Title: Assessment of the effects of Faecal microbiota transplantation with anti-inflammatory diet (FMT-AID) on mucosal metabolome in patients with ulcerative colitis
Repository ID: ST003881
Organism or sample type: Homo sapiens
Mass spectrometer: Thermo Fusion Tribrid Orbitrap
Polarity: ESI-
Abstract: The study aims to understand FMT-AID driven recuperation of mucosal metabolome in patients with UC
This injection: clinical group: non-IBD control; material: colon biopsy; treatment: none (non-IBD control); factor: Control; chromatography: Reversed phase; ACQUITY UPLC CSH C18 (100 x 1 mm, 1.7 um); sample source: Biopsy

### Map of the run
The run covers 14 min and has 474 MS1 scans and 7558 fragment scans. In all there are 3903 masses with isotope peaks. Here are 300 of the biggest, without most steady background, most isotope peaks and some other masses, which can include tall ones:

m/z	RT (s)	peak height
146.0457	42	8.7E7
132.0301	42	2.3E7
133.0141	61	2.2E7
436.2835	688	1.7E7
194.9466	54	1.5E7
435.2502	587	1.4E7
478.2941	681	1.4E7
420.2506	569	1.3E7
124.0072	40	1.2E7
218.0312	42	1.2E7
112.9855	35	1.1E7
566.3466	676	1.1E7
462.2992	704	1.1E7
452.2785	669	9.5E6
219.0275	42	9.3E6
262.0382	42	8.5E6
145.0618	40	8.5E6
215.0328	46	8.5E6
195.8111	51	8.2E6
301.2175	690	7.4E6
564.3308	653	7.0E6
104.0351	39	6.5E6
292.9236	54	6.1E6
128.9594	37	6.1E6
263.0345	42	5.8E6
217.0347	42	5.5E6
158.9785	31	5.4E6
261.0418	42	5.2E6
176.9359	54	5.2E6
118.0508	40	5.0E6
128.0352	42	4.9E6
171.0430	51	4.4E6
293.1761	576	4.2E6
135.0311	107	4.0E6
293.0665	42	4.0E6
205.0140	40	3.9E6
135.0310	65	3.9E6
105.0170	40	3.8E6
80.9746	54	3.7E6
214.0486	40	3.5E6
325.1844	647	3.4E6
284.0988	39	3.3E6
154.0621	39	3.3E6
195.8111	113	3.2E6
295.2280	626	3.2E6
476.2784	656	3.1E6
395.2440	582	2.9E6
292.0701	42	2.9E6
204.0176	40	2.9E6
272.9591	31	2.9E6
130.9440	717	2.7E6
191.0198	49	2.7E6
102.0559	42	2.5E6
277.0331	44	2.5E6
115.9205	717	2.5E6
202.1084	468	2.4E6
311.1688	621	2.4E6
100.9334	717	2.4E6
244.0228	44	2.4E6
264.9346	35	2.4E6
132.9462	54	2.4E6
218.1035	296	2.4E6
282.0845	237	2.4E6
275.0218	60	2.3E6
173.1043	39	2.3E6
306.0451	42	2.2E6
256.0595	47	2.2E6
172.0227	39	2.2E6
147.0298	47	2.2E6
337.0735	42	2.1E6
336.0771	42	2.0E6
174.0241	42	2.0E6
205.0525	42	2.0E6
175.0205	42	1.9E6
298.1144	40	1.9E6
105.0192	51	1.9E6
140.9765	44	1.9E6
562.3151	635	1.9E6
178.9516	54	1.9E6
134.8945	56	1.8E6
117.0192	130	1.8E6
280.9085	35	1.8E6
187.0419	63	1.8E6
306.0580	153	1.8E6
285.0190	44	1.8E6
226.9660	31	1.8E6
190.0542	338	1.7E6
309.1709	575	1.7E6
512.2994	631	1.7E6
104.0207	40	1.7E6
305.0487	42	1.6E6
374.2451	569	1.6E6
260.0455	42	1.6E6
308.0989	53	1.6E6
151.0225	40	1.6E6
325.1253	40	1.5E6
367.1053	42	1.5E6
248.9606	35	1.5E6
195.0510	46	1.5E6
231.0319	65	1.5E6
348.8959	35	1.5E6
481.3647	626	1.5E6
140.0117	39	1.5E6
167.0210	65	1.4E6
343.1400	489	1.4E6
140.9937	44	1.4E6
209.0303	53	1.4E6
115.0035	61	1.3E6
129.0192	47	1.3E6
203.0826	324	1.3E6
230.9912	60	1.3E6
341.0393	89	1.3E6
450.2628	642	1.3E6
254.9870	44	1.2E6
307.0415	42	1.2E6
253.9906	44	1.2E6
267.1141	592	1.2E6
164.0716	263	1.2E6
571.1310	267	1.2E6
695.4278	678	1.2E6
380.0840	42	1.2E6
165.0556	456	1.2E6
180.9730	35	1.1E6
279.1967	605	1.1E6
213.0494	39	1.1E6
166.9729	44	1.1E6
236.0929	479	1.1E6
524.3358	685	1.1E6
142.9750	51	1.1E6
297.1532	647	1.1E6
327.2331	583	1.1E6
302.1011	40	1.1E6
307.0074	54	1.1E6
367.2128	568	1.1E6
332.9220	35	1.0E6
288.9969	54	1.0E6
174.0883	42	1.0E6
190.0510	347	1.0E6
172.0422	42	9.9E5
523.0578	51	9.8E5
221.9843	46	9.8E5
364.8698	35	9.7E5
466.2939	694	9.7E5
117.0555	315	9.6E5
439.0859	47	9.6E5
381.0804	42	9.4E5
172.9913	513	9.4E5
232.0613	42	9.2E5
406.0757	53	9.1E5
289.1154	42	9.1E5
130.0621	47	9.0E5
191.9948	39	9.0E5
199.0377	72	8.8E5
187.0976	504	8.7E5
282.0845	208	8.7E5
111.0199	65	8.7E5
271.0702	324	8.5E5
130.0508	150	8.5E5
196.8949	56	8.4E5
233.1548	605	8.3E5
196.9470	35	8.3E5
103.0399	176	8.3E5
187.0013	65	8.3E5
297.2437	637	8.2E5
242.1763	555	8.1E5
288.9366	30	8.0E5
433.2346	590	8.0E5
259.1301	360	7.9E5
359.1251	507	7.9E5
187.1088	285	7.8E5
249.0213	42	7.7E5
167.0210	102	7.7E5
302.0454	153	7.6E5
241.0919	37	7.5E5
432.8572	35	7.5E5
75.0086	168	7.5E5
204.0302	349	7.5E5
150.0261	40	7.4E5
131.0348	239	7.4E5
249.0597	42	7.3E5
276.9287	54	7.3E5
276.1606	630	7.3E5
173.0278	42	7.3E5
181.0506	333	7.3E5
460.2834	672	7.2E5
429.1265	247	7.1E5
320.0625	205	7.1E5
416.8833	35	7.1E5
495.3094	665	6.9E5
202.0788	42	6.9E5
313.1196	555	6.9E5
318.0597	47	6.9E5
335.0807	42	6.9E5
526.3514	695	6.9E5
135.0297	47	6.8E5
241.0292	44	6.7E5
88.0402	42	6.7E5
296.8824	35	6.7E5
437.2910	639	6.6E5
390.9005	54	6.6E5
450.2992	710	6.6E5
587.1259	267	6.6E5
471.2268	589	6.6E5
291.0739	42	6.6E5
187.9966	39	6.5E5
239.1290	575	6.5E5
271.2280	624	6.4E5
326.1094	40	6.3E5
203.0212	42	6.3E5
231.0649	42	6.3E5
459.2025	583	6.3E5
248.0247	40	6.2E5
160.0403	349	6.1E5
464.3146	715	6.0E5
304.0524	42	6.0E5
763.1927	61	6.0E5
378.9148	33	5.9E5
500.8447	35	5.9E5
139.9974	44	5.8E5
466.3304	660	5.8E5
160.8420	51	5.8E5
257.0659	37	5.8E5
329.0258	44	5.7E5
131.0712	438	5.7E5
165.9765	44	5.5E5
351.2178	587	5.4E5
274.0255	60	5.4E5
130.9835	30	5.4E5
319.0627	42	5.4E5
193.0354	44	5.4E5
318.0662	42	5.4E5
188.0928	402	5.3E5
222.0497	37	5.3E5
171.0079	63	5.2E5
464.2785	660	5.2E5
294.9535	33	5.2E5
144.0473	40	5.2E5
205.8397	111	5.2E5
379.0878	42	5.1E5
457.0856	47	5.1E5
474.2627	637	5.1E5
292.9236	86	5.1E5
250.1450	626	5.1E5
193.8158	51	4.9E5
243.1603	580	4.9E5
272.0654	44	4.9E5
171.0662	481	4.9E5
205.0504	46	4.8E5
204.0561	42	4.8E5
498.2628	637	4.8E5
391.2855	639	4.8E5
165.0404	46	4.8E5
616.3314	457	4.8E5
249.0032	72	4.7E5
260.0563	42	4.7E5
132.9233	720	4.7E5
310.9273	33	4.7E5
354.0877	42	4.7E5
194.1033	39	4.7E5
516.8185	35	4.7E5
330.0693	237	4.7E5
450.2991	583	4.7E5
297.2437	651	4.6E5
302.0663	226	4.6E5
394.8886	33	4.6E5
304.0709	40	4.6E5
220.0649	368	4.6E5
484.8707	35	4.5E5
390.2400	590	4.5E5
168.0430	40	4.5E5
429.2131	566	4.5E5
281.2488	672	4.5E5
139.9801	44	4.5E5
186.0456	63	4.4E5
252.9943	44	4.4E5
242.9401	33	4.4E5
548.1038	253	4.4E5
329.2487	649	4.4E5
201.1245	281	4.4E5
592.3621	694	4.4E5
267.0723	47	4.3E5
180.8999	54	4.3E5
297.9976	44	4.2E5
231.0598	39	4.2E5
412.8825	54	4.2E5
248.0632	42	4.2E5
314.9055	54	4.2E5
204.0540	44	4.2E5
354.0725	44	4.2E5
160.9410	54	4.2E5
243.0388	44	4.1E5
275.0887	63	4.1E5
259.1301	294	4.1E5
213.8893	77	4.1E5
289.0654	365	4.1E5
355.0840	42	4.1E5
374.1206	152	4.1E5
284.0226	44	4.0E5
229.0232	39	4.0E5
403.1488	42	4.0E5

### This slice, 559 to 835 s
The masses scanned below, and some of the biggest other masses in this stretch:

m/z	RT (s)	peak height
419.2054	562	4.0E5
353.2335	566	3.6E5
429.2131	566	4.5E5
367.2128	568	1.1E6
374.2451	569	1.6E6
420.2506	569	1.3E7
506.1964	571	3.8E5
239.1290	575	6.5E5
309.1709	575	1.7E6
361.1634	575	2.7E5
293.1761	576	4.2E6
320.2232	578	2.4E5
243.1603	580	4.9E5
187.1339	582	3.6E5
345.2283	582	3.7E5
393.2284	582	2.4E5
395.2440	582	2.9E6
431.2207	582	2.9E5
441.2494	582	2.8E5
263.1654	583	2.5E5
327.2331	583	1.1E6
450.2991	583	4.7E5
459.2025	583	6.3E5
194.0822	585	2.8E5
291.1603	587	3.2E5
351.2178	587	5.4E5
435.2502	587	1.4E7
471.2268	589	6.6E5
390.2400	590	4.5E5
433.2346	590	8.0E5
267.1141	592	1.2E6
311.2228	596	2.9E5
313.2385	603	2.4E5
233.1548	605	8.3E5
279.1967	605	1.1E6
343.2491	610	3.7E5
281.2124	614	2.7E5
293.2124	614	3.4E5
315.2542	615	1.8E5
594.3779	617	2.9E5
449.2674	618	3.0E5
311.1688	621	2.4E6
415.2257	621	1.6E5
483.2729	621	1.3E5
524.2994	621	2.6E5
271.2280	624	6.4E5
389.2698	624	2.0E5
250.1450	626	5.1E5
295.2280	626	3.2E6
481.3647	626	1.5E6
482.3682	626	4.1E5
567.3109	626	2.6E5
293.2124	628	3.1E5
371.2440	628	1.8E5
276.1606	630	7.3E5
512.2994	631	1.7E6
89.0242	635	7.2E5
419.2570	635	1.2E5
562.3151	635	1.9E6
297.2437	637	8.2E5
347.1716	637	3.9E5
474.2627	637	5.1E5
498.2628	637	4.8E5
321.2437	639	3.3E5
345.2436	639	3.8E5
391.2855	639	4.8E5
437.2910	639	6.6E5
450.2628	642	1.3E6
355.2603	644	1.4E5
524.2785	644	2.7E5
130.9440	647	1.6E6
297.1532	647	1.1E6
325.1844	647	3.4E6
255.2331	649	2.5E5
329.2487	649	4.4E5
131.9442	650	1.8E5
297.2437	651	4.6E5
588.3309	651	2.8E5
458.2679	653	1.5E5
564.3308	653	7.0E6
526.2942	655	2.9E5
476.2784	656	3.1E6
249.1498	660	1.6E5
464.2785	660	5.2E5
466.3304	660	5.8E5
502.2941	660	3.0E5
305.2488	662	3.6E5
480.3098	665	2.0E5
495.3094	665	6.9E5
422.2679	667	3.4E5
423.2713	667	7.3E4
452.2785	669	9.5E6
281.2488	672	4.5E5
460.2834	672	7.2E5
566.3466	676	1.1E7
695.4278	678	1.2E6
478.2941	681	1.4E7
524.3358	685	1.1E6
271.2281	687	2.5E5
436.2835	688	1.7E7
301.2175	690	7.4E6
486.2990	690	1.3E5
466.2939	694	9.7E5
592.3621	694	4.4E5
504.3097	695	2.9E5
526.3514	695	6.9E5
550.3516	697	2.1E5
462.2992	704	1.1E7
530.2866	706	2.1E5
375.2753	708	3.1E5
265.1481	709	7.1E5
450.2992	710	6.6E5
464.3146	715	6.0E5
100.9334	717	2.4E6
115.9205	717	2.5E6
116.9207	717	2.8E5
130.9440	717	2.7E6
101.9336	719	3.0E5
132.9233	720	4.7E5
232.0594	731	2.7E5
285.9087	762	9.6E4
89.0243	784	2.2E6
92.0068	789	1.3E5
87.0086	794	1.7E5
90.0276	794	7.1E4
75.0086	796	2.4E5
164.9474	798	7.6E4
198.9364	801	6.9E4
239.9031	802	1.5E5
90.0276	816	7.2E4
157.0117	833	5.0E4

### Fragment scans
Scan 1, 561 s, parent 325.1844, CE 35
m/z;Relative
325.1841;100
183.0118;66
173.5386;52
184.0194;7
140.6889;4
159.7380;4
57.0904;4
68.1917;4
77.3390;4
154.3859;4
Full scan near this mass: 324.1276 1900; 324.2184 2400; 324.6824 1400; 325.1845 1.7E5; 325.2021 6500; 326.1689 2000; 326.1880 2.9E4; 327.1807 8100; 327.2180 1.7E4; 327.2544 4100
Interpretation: Likely formula C18H30O3S ([M-H]-, ion C18H29O3S-). Confidence 0.99. Likely class: Benzene and substituted derivatives.
Peaks: 183.0118 = C8H7O3S- (loss of C10H22); 184.0194 = C8H8O3S-•; 325.1841 = C18H29O3S- precursor
Ranked candidates for C18H30O3S [M-H]-: 4-dodecan-3-ylbenzenesulfonic acid, CCCCCCCCCC(CC)c1ccc(S(=O)(=O)O)cc1 (17%); 4-dodecan-6-ylbenzenesulfonic acid, CCCCCCC(CCCCC)c1ccc(S(=O)(=O)O)cc1 (12%); 4-dodecan-2-ylbenzenesulfonic acid, CCCCCCCCCCC(C)c1ccc(S(=O)(=O)O)cc1 (6%); Dodecylbenzenesulfonic acid, CCCCCCCCCCCCc1ccc(S(=O)(=O)O)cc1 (5%); other (60%)

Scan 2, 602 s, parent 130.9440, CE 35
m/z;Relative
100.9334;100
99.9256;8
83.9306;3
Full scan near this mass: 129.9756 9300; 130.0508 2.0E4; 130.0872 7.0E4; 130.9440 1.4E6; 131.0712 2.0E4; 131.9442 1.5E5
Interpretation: Reads as inorganic or metal-containing ion. Confidence 0.80.

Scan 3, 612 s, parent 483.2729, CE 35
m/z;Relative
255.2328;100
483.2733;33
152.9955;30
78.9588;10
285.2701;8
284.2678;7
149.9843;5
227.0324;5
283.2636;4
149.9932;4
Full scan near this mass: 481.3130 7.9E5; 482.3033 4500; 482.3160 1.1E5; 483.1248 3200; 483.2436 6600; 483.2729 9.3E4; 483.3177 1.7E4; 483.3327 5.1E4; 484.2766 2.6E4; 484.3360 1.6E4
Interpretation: LPG 16:0, C22H45O9P, [M-H]-; lysophosphatidylglycerol by its class-specific fragments. Branching and the place of the chain on the backbone are not determined.
Peaks: 78.9588 = O3P-; 152.9955 = C3H6O5P-; 227.0324 = C6H12O7P-; 255.2328 = C16H31O2-; 483.2733 = C22H44O9P- precursor

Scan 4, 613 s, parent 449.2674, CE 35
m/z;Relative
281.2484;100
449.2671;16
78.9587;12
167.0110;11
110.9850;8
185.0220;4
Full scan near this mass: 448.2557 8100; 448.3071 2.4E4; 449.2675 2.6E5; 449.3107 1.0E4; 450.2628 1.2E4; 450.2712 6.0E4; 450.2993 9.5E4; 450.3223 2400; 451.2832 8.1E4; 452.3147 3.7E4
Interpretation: Ion formula C22H42O7P-; adduct and structure open. Confidence 0.99. Likely class: Glycerophospholipids.
Peaks: 78.9587 = O3P-; 110.9850 = CH4O4P-; 167.0110 = C4H8O5P-; 281.2484 = C18H33O2- (loss of C4H9O5P); 449.2671 = C22H42O7P- precursor

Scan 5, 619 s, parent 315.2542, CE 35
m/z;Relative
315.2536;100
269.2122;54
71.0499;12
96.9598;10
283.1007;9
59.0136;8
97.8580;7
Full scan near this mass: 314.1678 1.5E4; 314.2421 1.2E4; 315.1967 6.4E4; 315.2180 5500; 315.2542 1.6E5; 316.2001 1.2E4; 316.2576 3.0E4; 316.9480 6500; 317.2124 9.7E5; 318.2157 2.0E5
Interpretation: Ion formula C18H35O4-; adduct and structure open. Confidence 1.00. Likely class: Fatty Acyls. May be an in-source fragment.
Peaks: 59.0136 = C2H3O2-; 71.0499 = C4H7O-; 269.2122 = C16H29O3- (loss of C2H6O); 315.2536 = C18H35O4- precursor

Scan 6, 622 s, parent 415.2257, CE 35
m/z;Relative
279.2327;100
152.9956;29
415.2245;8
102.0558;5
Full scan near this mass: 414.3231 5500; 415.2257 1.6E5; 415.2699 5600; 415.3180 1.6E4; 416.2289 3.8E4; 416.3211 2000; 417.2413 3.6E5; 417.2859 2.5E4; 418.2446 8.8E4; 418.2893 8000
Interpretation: Tentatively CPA(18:2(9Z,12Z)/0:0), CCCCCC=CCC=CCCCCCCCC(=O)OCC1COP(=O)(O)O1 or a related isomer (C21H37O6P, [M-H]-). Confidence 0.69.
Peaks: 152.9956 = C3H6O5P-; 279.2327 = C18H31O2- (loss of C3H5O4P); 415.2245 = C21H36O6P- precursor

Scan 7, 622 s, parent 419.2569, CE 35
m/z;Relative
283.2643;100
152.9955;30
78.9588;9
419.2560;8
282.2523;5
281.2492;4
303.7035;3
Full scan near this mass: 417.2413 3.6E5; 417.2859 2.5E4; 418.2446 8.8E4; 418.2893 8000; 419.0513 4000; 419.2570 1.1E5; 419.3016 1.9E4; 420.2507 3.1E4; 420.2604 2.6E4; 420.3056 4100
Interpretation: Tentatively CPA(18:0/0:0), CCCCCCCCCCCCCCCCCC(=O)OCC1COP(=O)(O)O1 or a related isomer (C21H41O6P, [M-H]-). Confidence 0.58.
Peaks: 78.9588 = O3P-; 152.9955 = C3H6O5P-; 283.2643 = C18H35O2- (loss of C3H5O4P); 419.2560 = C21H40O6P- precursor

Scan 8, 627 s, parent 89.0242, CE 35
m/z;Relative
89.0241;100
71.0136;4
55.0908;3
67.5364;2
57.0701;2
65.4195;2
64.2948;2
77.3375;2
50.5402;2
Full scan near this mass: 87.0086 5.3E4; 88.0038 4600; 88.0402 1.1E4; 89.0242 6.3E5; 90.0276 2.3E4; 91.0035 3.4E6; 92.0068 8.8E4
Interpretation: Ion formula C3H5O3-; adduct and structure open. This scan alone may not settle the call.

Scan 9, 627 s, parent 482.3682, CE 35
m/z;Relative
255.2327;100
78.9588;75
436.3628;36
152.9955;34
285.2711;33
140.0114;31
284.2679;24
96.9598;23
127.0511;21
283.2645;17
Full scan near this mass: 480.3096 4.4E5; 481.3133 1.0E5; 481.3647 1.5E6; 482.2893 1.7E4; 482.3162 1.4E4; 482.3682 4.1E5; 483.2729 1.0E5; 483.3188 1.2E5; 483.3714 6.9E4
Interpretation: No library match. No formula scored well.

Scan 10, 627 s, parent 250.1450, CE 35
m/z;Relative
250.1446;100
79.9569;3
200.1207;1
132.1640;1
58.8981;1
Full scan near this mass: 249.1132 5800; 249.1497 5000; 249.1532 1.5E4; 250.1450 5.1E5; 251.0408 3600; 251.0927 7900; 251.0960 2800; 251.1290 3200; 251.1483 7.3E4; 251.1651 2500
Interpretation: Ion formula C14H20NO3-; adduct and structure open. This scan alone may not settle the call.

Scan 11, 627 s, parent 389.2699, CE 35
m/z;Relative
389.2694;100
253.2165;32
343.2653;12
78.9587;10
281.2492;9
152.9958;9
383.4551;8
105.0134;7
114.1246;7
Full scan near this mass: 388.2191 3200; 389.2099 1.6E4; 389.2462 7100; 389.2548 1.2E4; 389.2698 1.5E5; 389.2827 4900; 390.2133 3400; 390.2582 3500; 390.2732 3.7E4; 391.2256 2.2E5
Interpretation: Ion formula C24H37O4-; adduct and structure open.

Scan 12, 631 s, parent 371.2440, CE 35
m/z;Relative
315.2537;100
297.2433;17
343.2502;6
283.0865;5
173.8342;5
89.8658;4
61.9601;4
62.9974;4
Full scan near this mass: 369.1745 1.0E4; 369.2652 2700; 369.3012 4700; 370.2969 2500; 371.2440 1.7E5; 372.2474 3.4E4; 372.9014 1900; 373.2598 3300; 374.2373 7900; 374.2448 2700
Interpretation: Likely formula C20H36O6 ([M-H]-, ion C20H35O6-). Confidence 0.96.
Peaks: 297.2433 = C18H33O3- (loss of C2H2O3); 315.2537 = C18H35O4- (loss of C2O2)

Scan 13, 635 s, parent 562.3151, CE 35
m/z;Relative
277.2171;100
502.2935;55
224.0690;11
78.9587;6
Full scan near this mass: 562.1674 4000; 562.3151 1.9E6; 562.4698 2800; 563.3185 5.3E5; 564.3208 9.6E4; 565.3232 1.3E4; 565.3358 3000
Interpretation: [M+HCOO]- of LPC 18:3, C26H48NO7P (rule-based lipid annotation). The chain is known only by its carbons and double bonds.
Peaks: 78.9587 = O3P-; 224.0690 = C7H15NO5P-; 277.2171 = C18H29O2-; 502.2935 = C25H45NO7P- (loss of C2H4O2)

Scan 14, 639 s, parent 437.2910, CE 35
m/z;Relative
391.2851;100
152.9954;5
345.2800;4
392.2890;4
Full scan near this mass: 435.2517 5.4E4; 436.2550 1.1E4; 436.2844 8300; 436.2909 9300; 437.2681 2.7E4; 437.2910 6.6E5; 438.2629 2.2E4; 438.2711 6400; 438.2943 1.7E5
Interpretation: Ion formula C25H41O6-; adduct and structure open. Confidence 1.00. Likely class: Steroids and steroid derivatives.
Peaks: 345.2800 = C23H37O2- (loss of C2H4O4); 391.2851 = C24H39O4- (loss of CH2O2)

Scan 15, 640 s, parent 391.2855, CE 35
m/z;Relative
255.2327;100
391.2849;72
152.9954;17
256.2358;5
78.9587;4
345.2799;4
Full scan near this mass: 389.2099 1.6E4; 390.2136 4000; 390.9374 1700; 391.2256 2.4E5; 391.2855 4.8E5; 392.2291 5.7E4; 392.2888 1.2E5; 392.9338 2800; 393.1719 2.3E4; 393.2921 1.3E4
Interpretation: Appears at about the same time as scan 14, which has this ion among its fragments, so it may be a piece formed before the scan. Going by this scan only: Likely Deoxycholic acid, CC(CCC(=O)O)C1CCC2C3CCC4CC(O)CCC4(C)C3CC(O)C12C or a close isomer (C24H40O4, [M-H]-). Confidence 0.78. Likely class: Steroids and steroid derivatives.
Peaks: 255.2327 = C16H31O2- (loss of C8H8O2); 391.2849 = C24H39O4- precursor
Ranked candidates for C24H40O4 [M-H]-: Deoxycholic acid, CC(CCC(=O)O)C1CCC2C3CCC4CC(O)CCC4(C)C3CC(O)C12C (38%); CC(CCC(=O)O)C1CCC2C3CCC4CC(O)CCC4(C)C3C(O)CC12C (4%); Hyodeoxycholic acid, CC(CCC(=O)O)C1CCC2C3CC(O)C4CC(O)CCC4(C)C3CCC12C (4%); other (54%)

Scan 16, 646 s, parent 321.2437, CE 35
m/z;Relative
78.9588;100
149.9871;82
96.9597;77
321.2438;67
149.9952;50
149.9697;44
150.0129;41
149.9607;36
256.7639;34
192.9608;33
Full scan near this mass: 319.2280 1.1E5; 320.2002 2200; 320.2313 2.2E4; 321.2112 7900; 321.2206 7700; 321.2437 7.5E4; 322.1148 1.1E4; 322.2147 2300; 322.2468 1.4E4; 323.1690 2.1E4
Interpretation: Ion formula C20H33O3-; adduct and structure open. This scan alone may not settle the call. Some main peaks are unassigned, so the spectrum may be mixed.

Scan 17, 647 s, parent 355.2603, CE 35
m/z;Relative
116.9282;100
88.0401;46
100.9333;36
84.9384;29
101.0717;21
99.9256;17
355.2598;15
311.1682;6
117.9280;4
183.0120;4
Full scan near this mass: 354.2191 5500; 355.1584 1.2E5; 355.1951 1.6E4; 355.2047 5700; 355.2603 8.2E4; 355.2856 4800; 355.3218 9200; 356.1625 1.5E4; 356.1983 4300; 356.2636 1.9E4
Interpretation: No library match. No formula scored well. The spectrum may be mixed.

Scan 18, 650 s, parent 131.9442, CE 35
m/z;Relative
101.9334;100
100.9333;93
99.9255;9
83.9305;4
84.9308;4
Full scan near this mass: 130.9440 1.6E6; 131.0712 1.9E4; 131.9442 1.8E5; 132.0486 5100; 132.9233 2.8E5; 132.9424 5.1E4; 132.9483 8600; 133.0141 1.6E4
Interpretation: Reads as inorganic or metal-containing ion. Confidence 0.80.

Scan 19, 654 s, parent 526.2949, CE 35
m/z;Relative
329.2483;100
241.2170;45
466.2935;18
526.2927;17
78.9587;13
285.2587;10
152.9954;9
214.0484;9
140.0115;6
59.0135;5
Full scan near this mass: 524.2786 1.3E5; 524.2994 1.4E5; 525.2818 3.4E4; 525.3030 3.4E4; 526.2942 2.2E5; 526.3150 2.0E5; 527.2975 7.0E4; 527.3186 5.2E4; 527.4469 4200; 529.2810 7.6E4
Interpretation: Fragments are those of a lysophosphatidylethanolamine. Mass fits LPE 22:5, C27H46NO7P, as [M-H]-.
Peaks: 59.0135 = C2H3O2-; 78.9587 = O3P-; 140.0115 = C2H7NO4P-; 152.9954 = C3H6O5P-; 214.0484 = C5H13NO6P-; 241.2170 = C15H29O2-; 285.2587 = C21H33-; 329.2483 = C22H33O2- (loss of C5H12NO5P); 526.2927 = C27H45NO7P- precursor

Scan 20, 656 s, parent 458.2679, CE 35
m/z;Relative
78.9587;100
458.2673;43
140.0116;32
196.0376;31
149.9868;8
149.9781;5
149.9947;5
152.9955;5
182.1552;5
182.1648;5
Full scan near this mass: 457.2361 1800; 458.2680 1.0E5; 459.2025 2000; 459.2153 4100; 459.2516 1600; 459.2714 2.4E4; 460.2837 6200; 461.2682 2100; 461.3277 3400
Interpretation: Tentatively the lipid LPE 18:2 (C23H44NO7P, [M-H-H2O]-). Another ion of the same compound would help confirm this. Confidence 0.58.
Peaks: 78.9587 = O3P-; 140.0116 = C2H7NO4P-; 152.9955 = C3H6O5P-; 182.1552 = C11H20NO-; 196.0376 = C5H11NO5P-; 458.2673 = C23H41NO6P- precursor

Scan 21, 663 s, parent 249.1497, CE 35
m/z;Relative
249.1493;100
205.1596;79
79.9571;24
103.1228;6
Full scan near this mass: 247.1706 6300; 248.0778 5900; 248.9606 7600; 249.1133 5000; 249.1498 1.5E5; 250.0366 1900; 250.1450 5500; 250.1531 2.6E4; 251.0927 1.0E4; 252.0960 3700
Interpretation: Likely formula C15H22O3 ([M-H]-, ion C15H21O3-). Confidence 0.78.
Peaks: 205.1596 = C14H21O- (loss of CO2); 249.1493 = C15H21O3- precursor

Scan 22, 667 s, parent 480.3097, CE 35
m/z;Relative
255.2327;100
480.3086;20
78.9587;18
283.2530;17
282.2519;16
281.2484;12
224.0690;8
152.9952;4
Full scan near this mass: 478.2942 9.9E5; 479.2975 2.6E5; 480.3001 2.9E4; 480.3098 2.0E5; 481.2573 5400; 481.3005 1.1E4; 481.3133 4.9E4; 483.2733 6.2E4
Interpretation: Likely formula C23H48NO7P ([M-H]-, ion C23H47NO7P-). Confidence 0.96.
Peaks: 78.9587 = O3P-; 224.0690 = C7H15NO5P-; 255.2327 = C16H31O2-; 281.2484 = C18H33O2- (loss of C5H14NO5P); 480.3086 = C23H47NO7P- precursor
Ranked candidates for C23H48NO7P [M-H]-: CCCCCCCCCCCCCCCC(=O)OCC(O)COP(=O)(O)OCCN(C)C (19%); CCCCCCCCCCCCCCCC(=O)OC(COCC)COP(=O)(O)OCCN (3%); other (78%)

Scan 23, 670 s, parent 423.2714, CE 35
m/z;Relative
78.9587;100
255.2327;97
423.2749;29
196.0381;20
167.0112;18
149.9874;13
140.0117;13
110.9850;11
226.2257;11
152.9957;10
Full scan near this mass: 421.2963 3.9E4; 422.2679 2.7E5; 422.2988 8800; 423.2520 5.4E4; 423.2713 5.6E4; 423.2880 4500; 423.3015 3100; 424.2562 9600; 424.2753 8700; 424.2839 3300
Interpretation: Likely the lipid LPE O-15:1 (C20H42NO6P, [M-H]-). What was isolated is the M+1 isotope of that ion. Confidence 0.73. The spectrum may be mixed.

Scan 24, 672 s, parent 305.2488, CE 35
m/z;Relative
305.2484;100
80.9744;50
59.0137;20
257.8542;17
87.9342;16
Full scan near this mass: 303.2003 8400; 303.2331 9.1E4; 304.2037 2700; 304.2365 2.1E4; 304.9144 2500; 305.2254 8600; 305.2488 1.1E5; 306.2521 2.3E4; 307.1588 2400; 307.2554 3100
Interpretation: Best ion formula, uncertain: C20H33O2-.

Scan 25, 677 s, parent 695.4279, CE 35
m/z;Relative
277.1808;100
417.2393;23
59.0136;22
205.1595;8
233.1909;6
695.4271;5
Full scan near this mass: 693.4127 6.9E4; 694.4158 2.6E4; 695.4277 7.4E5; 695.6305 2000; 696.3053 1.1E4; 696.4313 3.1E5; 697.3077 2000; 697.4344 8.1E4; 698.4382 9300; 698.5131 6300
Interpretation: C40H60N2O8, seen as [M-H]-. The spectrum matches Antioxidant 697, CC(C)(C)c1cc(CCC(=O)OCCNC(=O)C(=O)NCCOC(=O)CCc2cc(C(C)(C)C)c(O)c(C(C)(C)C)c2)cc(C(C)(C)C)c1O (MSI level 2).
Peaks: 59.0136 = C2H3O2- acetate or sugar cross-ring ion; 205.1595 = C14H21O- (*c1cc(C(C)(C)C)c(O)c(C(C)(C)C)c1); 233.1909 = C16H25O- (*CCc1cc(C(C)(C)C)c(O)c(C(C)(C)C)c1); 277.1808 = C17H25O3- (*OC(=O)CCc1cc(C(C)(C)C)c(O)c(C(C)(C)C)c1); 417.2393 = C23H33N2O5-; 695.4271 = C40H59N2O8- precursor

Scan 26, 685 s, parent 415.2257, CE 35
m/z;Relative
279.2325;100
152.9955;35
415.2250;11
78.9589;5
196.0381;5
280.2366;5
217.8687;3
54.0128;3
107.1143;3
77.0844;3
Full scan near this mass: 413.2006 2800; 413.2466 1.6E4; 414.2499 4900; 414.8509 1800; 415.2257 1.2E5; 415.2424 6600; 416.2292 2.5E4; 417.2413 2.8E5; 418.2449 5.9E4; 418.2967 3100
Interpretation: Tentatively CPA(18:2(9Z,12Z)/0:0), CCCCCC=CCC=CCCCCCCCC(=O)OCC1COP(=O)(O)O1 or a related isomer (C21H37O6P, [M-H]-). Confidence 0.69.
Peaks: 78.9589 = O3P-; 152.9955 = C3H6O5P-; 279.2325 = C18H31O2- (loss of C3H5O4P); 415.2250 = C21H36O6P- precursor

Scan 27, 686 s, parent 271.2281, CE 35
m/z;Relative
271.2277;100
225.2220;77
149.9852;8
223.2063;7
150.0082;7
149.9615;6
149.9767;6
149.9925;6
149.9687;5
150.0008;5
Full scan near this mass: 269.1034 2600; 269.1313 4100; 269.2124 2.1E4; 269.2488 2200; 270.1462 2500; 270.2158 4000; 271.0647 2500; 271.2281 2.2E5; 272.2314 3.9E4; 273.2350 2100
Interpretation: Ion formula C16H31O3-; adduct and structure open. Confidence 1.00.
Peaks: 223.2063 = C15H27O- (loss of CH4O2); 225.2220 = C15H29O- (loss of CH2O2); 271.2277 = C16H31O3- precursor

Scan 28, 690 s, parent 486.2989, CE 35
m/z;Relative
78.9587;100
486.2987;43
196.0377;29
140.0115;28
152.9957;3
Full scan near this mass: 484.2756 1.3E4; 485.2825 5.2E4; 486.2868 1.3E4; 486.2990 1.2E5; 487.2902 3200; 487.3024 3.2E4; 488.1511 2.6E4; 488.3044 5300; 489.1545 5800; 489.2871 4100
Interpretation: Tentatively the lipid LPE O-20:4 (C25H46NO6P, [M-H]-). Confidence 0.63.
Peaks: 78.9587 = O3P-; 140.0115 = C2H7NO4P-; 196.0377 = C5H11NO5P-; 486.2987 = C25H45NO6P- precursor

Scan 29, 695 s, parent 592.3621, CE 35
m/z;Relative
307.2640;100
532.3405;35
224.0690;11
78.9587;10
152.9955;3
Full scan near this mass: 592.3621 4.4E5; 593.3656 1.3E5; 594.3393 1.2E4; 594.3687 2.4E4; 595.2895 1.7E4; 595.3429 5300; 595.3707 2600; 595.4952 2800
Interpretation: Level 3: LPC 20:2 | C28H54NO7P | [M+HCOO]-.
Peaks: 78.9587 = O3P-; 224.0690 = C7H15NO5P-; 307.2640 = C20H35O2-; 532.3405 = C27H51NO7P- (loss of C2H4O2)

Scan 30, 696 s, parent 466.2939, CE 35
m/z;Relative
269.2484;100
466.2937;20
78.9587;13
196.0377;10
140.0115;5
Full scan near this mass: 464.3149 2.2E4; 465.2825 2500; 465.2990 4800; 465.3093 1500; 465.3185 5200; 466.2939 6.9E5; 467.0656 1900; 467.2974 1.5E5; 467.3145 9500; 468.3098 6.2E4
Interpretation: LPE 17:0, C22H46NO7P, [M-H]-; lysophosphatidylethanolamine by its class-specific fragments. The spectrum gives chain length, not branching or attachment site.
Peaks: 78.9587 = O3P-; 140.0115 = C2H7NO4P-; 196.0377 = C5H11NO5P-; 269.2484 = C17H33O2- (loss of C5H12NO5P); 466.2937 = C22H45NO7P- precursor

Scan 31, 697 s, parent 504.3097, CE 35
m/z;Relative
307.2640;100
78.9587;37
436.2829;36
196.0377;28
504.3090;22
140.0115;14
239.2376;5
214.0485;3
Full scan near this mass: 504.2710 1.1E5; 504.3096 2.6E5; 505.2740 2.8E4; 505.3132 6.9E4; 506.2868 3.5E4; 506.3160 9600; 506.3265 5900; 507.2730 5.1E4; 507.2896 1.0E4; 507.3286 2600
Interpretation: Fragments are those of a lysophosphatidylethanolamine. Mass fits LPE 20:2, C25H48NO7P, as [M-H]-. The chain is known only by its carbons and double bonds.
Peaks: 78.9587 = O3P-; 140.0115 = C2H7NO4P-; 196.0377 = C5H11NO5P-; 239.2376 = C16H31O-; 307.2640 = C20H35O2- (loss of C5H12NO5P); 436.2829 = C21H43NO6P- (loss of C4H4O); 504.3090 = C25H47NO7P- precursor

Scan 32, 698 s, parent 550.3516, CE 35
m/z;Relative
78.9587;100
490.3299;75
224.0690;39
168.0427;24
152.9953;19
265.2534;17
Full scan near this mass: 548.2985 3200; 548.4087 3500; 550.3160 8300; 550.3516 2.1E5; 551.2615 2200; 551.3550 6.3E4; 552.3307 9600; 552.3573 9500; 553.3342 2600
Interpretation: Ion formula C27H53NO8P-; adduct and structure open. Confidence 1.00. Likely class: Glycerophospholipids.
Peaks: 78.9587 = O3P-; 152.9953 = C3H6O5P-; 168.0427 = C4H11NO4P-; 224.0690 = C7H15NO5P-; 265.2534 = C18H33O-; 490.3299 = C25H49NO6P- (loss of C2H4O2)

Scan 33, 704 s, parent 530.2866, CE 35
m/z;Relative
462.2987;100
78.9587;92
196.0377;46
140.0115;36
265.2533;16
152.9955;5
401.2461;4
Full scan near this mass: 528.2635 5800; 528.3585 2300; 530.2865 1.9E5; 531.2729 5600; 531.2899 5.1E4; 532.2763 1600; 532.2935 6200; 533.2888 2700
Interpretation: Ion formula C24H46NNaO8P-; adduct and structure open. Another ion of the same compound would help confirm this. Confidence 0.97.
Peaks: 78.9587 = O3P-; 265.2533 = C18H33O-; 462.2987 = C23H45NO6P- (loss of CHNaO2)

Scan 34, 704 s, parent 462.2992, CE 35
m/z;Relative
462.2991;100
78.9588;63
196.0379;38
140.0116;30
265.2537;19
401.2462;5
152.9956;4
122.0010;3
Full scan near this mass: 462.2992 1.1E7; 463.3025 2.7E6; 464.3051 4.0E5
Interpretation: Ion formula C23H45NO6P-; adduct and structure open. Confidence 1.00.
Peaks: 78.9588 = O3P-; 122.0010 = C2H5NO3P-; 140.0116 = C2H7NO4P-; 152.9956 = C3H6O5P-; 196.0379 = C5H11NO5P-; 265.2537 = C18H33O- (loss of C5H12NO5P); 401.2462 = C21H38O5P- (loss of C2H7NO); 462.2991 = C23H45NO6P- precursor

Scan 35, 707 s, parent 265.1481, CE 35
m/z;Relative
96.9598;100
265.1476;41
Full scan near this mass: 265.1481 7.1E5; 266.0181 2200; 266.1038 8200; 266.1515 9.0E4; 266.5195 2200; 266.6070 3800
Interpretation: [M-H]- of C12H26O4S: Dodecyl sulfate, CCCCCCCCCCCCOS(=O)(=O)O, or an isomer much like it. Confidence 0.91. Likely class: Organic sulfuric acids and derivatives.
Peaks: 96.9598 = HO4S- (loss of C12H24); 265.1476 = C12H25O4S- precursor

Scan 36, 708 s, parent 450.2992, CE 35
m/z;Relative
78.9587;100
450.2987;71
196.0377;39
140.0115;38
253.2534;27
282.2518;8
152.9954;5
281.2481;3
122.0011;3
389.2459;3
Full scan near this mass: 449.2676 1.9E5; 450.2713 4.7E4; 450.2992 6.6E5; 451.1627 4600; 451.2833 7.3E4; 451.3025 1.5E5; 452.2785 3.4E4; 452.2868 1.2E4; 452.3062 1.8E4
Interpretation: Ion formula C22H45NO6P-; adduct and structure open. Confidence 1.00. Likely class: Glycerophospholipids.
Peaks: 78.9587 = O3P-; 140.0115 = C2H7NO4P-; 152.9954 = C3H6O5P-; 196.0377 = C5H11NO5P-; 253.2534 = C17H33O- (loss of C5H12NO5P); 450.2987 = C22H45NO6P- precursor

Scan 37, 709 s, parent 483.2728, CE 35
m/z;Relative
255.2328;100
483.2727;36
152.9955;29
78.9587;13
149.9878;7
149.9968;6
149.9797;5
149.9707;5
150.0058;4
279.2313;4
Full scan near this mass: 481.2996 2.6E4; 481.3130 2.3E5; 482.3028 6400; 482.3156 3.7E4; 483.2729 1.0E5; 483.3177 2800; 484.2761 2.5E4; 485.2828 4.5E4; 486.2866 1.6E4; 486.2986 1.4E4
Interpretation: Ion formula C22H44O9P-; adduct and structure open. Confidence 1.00. Likely class: Glycerophospholipids.
Peaks: 78.9587 = O3P-; 152.9955 = C3H6O5P-; 255.2328 = C16H31O2-; 483.2727 = C22H44O9P- precursor

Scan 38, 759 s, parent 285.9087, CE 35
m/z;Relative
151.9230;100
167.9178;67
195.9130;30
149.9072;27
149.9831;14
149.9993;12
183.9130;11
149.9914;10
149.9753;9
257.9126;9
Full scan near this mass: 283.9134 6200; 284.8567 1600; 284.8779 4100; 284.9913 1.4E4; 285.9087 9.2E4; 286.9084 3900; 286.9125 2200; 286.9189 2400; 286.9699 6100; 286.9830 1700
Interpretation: Reads as inorganic or metal-containing ion. Confidence 0.80.

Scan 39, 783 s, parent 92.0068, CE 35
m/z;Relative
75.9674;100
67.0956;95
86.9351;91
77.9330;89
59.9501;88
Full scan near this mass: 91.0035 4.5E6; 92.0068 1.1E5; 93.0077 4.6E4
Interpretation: Reads as inorganic or metal-containing ion. Confidence 0.65.

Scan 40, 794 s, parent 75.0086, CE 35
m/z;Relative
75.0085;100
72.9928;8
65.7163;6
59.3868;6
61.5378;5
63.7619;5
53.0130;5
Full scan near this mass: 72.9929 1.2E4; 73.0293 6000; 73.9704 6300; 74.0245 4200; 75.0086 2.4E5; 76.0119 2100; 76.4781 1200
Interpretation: Ion formula C2H3O3-; adduct and structure open. This scan alone may not settle the call.

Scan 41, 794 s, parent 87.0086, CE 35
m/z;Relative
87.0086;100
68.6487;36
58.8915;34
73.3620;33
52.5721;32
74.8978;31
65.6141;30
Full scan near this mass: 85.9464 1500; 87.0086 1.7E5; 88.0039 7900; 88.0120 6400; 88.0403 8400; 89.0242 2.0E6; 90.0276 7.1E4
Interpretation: Ion formula C3H3O3-; adduct and structure open. May be an in-source fragment. Some main peaks are unassigned, so the spectrum may be mixed.

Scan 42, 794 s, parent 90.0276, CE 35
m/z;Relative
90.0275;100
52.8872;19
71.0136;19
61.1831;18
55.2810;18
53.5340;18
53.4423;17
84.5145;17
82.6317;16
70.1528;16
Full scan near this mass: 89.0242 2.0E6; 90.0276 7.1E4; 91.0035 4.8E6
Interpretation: Best ion formula, uncertain: C3H5O3-. What was isolated is the M+1 isotope of that ion.

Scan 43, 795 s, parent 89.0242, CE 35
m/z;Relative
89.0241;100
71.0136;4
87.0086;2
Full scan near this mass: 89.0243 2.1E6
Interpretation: Likely formula C3H6O3 ([M-H]-, ion C3H5O3-). Confidence 0.97.
Peaks: 71.0136 = C3H3O2- (loss of H2O); 89.0241 = C3H5O3- precursor
Ranked candidates for C3H6O3 [M-H]-: Lactic acid, CC(O)C(=O)O (36%); Dihydroxyacetone, O=C(CO)CO (8%); other (56%)

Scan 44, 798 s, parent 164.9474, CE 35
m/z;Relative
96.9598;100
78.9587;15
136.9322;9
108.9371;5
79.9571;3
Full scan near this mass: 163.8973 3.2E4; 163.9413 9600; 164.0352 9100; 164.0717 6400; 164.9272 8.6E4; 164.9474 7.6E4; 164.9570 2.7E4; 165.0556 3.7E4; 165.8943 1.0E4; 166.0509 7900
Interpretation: Reads as inorganic or metal-containing ion. Confidence 0.80. The spectrum may be mixed.

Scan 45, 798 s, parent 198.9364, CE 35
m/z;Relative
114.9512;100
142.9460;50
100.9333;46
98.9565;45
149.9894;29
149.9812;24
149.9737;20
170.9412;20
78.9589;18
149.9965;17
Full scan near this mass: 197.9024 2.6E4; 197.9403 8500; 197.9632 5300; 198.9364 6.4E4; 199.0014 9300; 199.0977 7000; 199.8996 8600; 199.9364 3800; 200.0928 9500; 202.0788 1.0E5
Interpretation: Reads as inorganic or metal-containing ion. Confidence 0.80.

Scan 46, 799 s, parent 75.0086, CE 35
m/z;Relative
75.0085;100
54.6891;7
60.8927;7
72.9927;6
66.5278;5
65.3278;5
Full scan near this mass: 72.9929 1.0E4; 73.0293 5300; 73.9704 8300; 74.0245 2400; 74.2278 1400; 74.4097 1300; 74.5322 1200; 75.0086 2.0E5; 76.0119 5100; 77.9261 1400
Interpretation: Ion formula C2H3O3-; adduct and structure open. This scan alone may not settle the call.

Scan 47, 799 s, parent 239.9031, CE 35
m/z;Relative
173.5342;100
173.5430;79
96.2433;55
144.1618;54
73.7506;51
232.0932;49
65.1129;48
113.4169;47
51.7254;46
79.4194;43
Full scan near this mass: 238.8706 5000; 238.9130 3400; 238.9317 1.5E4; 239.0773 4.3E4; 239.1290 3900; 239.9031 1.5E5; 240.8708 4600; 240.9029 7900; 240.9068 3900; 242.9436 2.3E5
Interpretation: Best ion formula, uncertain: C6HCl3NO3-. This scan alone may not settle the call. Some main peaks are unassigned, so the spectrum may be mixed.

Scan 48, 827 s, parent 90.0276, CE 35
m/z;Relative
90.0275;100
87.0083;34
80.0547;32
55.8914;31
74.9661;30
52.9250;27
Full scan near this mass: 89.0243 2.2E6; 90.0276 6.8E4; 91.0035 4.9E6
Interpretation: Best ion formula, uncertain: C3H5O3-. What was isolated is the M+1 isotope of that ion.

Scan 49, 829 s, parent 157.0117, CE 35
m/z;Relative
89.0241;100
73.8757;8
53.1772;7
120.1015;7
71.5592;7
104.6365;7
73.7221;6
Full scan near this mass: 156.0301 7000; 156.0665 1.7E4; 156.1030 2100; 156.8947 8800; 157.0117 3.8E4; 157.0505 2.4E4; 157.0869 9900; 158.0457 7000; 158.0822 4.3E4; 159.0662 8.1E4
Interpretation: Best ion formula, uncertain: C4H6NaO5-. Another ion of the same compound would help confirm this. Confidence 0.54. The spectrum may be mixed.
Peaks: 89.0241 = C3H5O3- (loss of CHNaO2)

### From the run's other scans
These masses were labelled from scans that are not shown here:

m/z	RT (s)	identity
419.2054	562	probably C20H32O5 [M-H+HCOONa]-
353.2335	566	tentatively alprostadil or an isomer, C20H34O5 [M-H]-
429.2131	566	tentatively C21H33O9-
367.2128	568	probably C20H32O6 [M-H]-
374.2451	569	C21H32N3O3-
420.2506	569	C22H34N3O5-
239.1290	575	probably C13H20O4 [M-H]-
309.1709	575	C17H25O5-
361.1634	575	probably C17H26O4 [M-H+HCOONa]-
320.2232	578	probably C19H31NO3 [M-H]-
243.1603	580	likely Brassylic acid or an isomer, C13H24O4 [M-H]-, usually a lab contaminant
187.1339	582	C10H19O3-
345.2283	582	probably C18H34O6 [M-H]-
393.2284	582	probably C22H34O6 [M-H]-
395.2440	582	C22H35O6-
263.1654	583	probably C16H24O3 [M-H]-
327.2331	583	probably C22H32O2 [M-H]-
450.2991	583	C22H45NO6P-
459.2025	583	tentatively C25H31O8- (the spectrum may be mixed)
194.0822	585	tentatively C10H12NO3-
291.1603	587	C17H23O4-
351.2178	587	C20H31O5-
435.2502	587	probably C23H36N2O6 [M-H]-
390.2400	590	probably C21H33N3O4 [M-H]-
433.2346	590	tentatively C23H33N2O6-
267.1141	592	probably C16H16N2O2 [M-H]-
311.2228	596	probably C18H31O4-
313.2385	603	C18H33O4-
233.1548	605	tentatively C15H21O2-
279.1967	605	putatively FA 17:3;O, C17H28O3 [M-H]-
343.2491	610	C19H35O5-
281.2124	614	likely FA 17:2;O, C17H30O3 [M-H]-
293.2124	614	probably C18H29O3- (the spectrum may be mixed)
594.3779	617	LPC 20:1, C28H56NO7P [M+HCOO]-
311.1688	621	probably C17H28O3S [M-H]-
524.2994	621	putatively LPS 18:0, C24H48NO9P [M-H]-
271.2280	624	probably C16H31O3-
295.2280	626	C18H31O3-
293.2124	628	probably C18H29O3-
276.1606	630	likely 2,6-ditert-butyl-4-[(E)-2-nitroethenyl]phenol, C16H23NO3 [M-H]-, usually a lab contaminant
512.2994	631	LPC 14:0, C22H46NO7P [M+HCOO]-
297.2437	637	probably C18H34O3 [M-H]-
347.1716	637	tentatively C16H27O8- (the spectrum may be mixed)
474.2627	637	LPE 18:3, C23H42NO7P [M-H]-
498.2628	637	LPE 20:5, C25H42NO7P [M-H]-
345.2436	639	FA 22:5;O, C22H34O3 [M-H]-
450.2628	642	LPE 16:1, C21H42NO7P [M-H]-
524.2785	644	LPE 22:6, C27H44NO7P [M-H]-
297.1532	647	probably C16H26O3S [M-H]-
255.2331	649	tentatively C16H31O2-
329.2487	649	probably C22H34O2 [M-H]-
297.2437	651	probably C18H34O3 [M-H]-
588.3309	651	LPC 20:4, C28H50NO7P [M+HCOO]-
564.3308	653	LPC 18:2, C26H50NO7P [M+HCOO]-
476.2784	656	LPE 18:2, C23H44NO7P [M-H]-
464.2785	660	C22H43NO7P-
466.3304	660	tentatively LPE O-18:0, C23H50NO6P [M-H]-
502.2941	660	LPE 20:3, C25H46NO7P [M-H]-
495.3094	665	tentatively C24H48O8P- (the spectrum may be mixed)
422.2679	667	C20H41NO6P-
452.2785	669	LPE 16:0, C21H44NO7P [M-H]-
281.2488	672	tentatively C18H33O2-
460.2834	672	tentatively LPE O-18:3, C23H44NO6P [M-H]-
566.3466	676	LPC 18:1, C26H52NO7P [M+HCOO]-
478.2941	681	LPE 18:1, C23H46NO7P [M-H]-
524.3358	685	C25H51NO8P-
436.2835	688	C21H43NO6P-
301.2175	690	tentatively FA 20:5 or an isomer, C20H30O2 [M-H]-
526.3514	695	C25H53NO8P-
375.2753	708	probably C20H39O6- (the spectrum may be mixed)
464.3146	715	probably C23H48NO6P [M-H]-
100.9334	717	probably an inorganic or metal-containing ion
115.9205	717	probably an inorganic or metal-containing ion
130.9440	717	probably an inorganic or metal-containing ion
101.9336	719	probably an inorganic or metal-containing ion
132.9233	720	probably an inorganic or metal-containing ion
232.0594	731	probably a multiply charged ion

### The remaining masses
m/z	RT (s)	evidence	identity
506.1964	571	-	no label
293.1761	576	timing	probably [M-H]- of the molecule that gives 361.1634 (C17H26O4)
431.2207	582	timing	probably [M+Cl]- of the molecule that gives 395.2440 (C22H36O6)
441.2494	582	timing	probably [M+HCOO]- of the molecule that gives 395.2440 (C22H36O6)
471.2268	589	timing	probably [M+Cl]- of the molecule that gives 435.2502 (C23H36N2O6)
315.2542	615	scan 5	C18H35O4-
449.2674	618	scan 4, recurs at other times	C22H42O7P- (perhaps background, or a peak's tail)
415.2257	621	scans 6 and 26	tentatively CPA(18:2(9Z,12Z)/0:0) or an isomer, C21H37O6P [M-H]-
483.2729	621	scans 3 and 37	LPG 16:0, C22H45O9P [M-H]-
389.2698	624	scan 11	probably C24H37O4-
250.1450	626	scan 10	probably C14H20NO3-
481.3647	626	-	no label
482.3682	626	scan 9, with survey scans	probably an isotope peak of 481.3647
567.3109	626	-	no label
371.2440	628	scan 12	probably C20H36O6 [M-H]-
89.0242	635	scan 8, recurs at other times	probably C3H5O3- (perhaps background, or a peak's tail)
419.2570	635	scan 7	tentatively CPA(18:0/0:0) or an isomer, C21H41O6P [M-H]-
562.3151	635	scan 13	LPC 18:3, C26H48NO7P [M+HCOO]-
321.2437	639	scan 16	probably C20H33O3- (the spectrum may be mixed)
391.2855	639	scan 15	likely Deoxycholic acid or an isomer, C24H40O4 [M-H]-
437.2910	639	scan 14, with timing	probably [M+HCOO]- of the molecule that gives 391.2855 (likely Deoxycholic acid or an isomer)
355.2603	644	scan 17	no label
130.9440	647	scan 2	probably an inorganic or metal-containing ion
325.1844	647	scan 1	probably C18H30O3S [M-H]-
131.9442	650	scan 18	probably an inorganic or metal-containing ion
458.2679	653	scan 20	tentatively LPE 18:2, C23H44NO7P [M-H-H2O]-
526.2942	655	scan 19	LPE 22:5, C27H46NO7P [M-H]-
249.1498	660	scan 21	probably C15H22O3 [M-H]-
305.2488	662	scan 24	tentatively C20H33O2-
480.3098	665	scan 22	probably C23H48NO7P [M-H]-
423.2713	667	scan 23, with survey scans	probably an isotope peak of 422.2679
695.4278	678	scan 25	putatively Antioxidant 697, C40H60N2O8 [M-H]-, usually a lab contaminant
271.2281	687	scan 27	C16H31O3-
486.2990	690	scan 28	tentatively LPE O-20:4, C25H46NO6P [M-H]-
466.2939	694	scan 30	LPE 17:0, C22H46NO7P [M-H]-
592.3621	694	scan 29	LPC 20:2, C28H54NO7P [M+HCOO]-
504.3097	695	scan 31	LPE 20:2, C25H48NO7P [M-H]-
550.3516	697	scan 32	C27H53NO8P-
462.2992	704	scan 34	C23H45NO6P-
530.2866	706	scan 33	probably C24H46NNaO8P-
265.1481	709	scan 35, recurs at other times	Dodecyl sulfate or an isomer, C12H26O4S [M-H]-, usually a lab contaminant (perhaps background, or a peak's tail)
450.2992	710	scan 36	C22H45NO6P-
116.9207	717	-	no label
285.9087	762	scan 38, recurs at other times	probably an inorganic or metal-containing ion (perhaps background, or a peak's tail)
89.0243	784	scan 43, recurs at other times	probably C3H6O3 [M-H]- (perhaps background, or a peak's tail)
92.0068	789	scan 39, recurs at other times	probably an inorganic or metal-containing ion (perhaps background, or a peak's tail)
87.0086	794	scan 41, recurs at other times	probably C3H3O3- (the spectrum may be mixed) (perhaps background, or a peak's tail)
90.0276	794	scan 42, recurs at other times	perhaps an isotope peak of C3H5O3- (perhaps background, or a peak's tail)
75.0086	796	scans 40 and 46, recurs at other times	probably C2H3O3- (perhaps background, or a peak's tail)
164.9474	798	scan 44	probably an inorganic or metal-containing ion
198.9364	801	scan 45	probably an inorganic or metal-containing ion
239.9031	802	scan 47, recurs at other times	tentatively C6HCl3NO3- (the spectrum may be mixed) (perhaps background, or a peak's tail)
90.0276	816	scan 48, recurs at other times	perhaps an isotope peak of C3H5O3- (perhaps background, or a peak's tail)
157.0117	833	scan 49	tentatively C4H6NaO5- (the spectrum may be mixed)

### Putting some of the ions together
- At 575 s, 2 masses probably come from one molecule, C17H26O4: 361.1634 [M-H+HCOONa]- and 293.1761 [M-H]-.
- At 582 s, 3 masses probably come from one molecule, C22H36O6: 395.2440 [M-H]-, 441.2494 [M+HCOO]- and 431.2207 [M+Cl]-.
- At 587 s, 2 masses probably come from one molecule, C23H36N2O6: 435.2502 [M-H]- and 471.2268 [M+Cl]-.
- At 639 s, 2 masses probably come from one molecule, likely Deoxycholic acid or an isomer (C24H40O4): 391.2855 [M-H]- and 437.2910 [M+HCOO]-.